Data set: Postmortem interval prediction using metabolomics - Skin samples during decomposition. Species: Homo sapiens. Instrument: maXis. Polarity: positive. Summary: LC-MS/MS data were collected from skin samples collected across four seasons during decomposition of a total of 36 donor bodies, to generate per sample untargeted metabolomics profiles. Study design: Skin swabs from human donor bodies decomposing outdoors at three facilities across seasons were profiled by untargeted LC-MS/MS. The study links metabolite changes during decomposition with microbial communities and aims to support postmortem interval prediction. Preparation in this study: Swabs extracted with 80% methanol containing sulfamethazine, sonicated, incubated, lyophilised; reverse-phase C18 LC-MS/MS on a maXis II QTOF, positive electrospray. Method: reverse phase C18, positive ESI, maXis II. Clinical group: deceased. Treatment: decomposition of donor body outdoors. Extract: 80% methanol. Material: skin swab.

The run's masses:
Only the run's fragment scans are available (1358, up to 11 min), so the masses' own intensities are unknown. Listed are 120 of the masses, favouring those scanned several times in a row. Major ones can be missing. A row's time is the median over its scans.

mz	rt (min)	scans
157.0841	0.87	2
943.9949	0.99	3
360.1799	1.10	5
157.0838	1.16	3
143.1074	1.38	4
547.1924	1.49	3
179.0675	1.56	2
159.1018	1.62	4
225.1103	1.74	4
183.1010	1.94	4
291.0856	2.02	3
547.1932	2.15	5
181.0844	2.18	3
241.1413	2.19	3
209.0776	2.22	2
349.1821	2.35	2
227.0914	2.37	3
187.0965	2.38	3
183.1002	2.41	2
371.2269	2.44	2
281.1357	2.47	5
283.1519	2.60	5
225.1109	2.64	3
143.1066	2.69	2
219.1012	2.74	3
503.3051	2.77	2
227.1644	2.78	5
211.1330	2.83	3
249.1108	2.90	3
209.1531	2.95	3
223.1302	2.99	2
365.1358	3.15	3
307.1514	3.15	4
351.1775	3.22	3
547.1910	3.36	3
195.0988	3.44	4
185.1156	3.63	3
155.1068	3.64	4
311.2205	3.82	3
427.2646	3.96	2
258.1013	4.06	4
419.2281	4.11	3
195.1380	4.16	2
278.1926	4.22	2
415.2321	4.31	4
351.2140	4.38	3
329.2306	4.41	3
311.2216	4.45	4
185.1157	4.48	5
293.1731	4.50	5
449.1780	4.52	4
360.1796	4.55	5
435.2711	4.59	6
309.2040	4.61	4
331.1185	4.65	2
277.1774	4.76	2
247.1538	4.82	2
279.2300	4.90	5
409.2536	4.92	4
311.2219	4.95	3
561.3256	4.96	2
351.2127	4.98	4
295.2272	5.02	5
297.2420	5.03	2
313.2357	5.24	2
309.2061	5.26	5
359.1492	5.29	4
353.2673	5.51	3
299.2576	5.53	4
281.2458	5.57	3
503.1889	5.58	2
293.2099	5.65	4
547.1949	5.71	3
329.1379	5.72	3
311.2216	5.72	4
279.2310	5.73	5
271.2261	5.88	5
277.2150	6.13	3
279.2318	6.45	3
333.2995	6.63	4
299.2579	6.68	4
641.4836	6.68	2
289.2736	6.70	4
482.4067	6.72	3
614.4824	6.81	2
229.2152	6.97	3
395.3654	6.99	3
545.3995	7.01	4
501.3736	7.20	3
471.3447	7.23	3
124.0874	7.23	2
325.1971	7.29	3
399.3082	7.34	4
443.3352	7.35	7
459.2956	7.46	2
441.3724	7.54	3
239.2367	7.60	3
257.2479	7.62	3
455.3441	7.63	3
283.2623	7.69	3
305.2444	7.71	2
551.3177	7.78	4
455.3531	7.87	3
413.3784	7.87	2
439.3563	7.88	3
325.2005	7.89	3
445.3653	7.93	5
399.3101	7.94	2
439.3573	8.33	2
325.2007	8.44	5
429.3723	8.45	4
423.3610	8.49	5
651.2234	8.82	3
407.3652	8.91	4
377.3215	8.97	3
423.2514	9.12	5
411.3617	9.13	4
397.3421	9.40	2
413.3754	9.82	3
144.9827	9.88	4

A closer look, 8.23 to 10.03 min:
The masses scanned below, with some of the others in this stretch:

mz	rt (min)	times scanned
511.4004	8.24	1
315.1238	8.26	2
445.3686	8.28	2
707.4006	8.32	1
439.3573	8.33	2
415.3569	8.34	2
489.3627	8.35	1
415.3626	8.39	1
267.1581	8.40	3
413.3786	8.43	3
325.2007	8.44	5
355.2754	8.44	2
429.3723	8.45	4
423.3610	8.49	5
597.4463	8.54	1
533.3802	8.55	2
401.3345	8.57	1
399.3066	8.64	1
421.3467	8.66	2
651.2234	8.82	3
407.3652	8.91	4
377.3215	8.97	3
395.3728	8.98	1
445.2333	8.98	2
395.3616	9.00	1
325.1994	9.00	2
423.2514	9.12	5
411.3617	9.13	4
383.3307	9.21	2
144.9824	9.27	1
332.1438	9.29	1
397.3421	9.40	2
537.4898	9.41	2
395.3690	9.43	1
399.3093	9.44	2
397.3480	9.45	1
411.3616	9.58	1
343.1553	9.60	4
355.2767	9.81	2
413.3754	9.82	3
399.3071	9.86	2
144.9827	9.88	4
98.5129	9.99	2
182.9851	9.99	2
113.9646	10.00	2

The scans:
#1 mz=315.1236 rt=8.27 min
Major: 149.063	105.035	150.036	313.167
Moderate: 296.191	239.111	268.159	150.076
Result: [M+H]+ of C18H18O5, probably Diethylene glycol dibenzoate, O=C(OCCOCCOC(=O)c1ccccc1)c1ccccc1. Some main peaks are unassigned, so the spectrum may be mixed.

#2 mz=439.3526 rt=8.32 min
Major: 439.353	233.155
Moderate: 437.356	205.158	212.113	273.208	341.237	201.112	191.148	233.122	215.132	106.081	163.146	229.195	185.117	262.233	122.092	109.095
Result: Ion formula probably C30H47O2+. A better scan would help confirm this.

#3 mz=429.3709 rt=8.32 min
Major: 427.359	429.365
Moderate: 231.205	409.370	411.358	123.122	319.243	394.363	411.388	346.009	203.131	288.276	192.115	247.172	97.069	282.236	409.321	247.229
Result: Candidate ion formulas, none certain: C29H49O2+, score 0.61. The first would be C29H48O2 as [M+H]+. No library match.

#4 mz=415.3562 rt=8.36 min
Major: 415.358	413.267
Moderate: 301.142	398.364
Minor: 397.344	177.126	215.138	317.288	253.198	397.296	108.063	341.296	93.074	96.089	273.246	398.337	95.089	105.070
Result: Ion formula probably C28H47O2+. A better scan would help confirm this.

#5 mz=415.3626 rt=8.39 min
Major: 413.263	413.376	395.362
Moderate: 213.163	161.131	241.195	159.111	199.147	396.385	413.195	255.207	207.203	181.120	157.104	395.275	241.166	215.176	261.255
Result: No confident formula. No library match.

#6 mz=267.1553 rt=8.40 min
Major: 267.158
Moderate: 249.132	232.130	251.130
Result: Ion formula probably C15H23O4+. A better scan would help confirm this.

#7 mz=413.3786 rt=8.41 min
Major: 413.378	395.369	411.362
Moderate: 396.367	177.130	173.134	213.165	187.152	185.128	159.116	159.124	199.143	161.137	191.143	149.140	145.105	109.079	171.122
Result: Losses from the precursor: H2O to 395.369. Fragment formulas: 395.369 C29H47+, 213.165 C16H21+, 173.134 C13H17+, 159.116 C12H15+. Ion formula probably C29H49O+.

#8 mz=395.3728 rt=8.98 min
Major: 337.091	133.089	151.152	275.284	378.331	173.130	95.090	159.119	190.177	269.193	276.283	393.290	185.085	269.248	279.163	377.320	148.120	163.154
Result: Fragments with one fitting formula: 163.154 C6H19N4O+. No confident formula. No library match.

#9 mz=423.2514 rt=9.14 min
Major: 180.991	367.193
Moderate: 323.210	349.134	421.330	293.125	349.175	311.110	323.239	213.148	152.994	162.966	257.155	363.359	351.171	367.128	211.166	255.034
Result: Losses from the precursor: C4H8 to 367.193. Ion formula probably C20H40O7P+. A better scan would help confirm this. Estimated probability 0.71.
Structure candidates for C20H39O7P [M+H]+, most likely first: 24% dibutyl 2-dibutoxyphosphorylbutanedioate, CCCCOC(=O)CC(C(=O)OCCCC)P(=O)(OCCCC)OCCCC; 76% other

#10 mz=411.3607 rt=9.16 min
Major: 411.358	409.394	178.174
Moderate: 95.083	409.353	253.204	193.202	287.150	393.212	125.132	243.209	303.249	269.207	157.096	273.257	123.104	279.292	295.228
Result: Ion formula probably C29H47O+. A better scan would help confirm this. Some main peaks are unassigned, so the spectrum may be mixed.

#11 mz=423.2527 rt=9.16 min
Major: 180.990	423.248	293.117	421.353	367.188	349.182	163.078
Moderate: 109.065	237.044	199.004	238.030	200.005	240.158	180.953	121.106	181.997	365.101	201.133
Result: Ion formula probably C20H40O7P+. A better scan would help confirm this. Estimated probability 0.71.
Structure candidates for C20H39O7P [M+H]+, most likely first: 24% dibutyl 2-dibutoxyphosphorylbutanedioate, CCCCOC(=O)CC(C(=O)OCCCC)P(=O)(OCCCC)OCCCC; 76% other

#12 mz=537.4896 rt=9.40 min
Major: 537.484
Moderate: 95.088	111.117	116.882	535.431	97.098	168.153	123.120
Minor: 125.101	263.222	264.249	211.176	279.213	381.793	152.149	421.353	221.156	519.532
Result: Fragments with one fitting formula: 111.117 C8H15+. No confident formula. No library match.

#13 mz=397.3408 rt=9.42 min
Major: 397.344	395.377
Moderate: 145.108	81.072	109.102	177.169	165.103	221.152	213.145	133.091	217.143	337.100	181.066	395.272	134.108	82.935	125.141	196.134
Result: Ion formula probably C28H45O+. A better scan would help confirm this.

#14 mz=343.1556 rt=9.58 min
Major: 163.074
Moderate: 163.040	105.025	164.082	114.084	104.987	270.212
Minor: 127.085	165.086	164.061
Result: [M+H]+ of C20H22O5; best candidate, uncertain: Di(propylene glycol) dibenzoate, CC(COCC(C)OC(=O)c1ccccc1)OC(=O)c1ccccc1. A better scan would help confirm this. Estimated probability 0.61.
Structure candidates for C20H22O5 [M+H]+, most likely first: 61% Di(propylene glycol) dibenzoate, CC(COCC(C)OC(=O)c1ccccc1)OC(=O)c1ccccc1; 5% 2-(2-benzoyloxypropoxy)propyl benzoate, CC(COC(=O)c1ccccc1)OCC(C)OC(=O)c1ccccc1; 34% other

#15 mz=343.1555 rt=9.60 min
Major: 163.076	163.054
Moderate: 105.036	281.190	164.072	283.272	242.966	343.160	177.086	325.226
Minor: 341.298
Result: [M+H]+ of C20H22O5; best candidate, uncertain: Di(propylene glycol) dibenzoate, CC(COCC(C)OC(=O)c1ccccc1)OC(=O)c1ccccc1. A better scan would help confirm this. Estimated probability 0.52.
Structure candidates for C20H22O5 [M+H]+, most likely first: 52% Di(propylene glycol) dibenzoate, CC(COCC(C)OC(=O)c1ccccc1)OC(=O)c1ccccc1; 7% 2-(2-benzoyloxypropoxy)propyl benzoate, CC(COC(=O)c1ccccc1)OCC(C)OC(=O)c1ccccc1; 7% 3-(3-benzoyloxypropoxy)propyl benzoate, O=C(OCCCOCCCOC(=O)c1ccccc1)c1ccccc1; 34% other

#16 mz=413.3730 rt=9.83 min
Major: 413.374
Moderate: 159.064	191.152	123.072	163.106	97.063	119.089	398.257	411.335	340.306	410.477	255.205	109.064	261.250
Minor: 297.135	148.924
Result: Ion formula probably C29H49O+. A better scan would help confirm this.

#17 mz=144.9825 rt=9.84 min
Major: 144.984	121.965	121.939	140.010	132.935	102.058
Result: Ion formula probably C5H2N2NaS+. A better scan would help confirm this. Some main peaks are unassigned, so the spectrum may be mixed.

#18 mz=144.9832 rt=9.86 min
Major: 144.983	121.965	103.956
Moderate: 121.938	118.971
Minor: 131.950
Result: Ion formula probably C5H2N2NaS+. A better scan would help confirm this.

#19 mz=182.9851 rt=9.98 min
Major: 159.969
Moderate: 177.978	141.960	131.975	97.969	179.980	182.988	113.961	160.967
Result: Reads as inorganic or metal-containing ion. Estimated probability 0.80.

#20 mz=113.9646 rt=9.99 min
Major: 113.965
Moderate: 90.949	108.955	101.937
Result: Probably not a sample metabolite as such: iron adduct ion, FeC2H4NO+. A better scan would help confirm this. Estimated probability 0.95.

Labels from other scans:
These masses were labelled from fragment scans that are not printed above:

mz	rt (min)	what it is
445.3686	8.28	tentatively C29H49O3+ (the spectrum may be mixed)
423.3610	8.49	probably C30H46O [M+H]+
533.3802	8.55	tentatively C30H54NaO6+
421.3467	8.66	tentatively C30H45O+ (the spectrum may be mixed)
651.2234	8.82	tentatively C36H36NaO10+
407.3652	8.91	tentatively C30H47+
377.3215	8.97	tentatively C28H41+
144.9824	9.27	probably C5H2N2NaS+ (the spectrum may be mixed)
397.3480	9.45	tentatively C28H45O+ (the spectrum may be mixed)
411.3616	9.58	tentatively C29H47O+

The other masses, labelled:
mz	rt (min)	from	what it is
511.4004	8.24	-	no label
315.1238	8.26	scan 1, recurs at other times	likely Diethylene glycol dibenzoate, C18H18O5 [M+H]+ (the spectrum may be mixed), usually a lab contaminant (perhaps background, or a peak's tail)
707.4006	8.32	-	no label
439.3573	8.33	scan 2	tentatively C30H47O2+
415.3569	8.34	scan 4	tentatively C28H47O2+
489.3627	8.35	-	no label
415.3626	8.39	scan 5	no label
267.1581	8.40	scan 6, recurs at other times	tentatively C15H23O4+ (perhaps background, or a peak's tail)
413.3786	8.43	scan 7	tentatively C29H49O+
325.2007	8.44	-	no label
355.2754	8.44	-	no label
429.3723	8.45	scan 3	no label
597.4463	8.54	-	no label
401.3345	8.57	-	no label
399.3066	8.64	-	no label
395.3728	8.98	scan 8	no label
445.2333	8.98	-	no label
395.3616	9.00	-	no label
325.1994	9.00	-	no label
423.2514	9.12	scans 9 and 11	tentatively C20H40O7P+
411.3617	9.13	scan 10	tentatively C29H47O+ (the spectrum may be mixed)
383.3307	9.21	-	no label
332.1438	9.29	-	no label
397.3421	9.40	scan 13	tentatively C28H45O+
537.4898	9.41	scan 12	no label
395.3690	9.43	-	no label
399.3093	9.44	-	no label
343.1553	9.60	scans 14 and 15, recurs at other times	tentatively Di(propylene glycol) dibenzoate, C20H22O5 [M+H]+, usually a lab contaminant (perhaps background, or a peak's tail)
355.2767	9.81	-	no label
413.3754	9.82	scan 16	tentatively C29H49O+
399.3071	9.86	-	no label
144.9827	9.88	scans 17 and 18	tentatively C5H2N2NaS+ (the spectrum may be mixed)
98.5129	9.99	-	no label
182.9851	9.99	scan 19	probably an inorganic or metal-containing ion
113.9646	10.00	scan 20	probably an iron adduct ion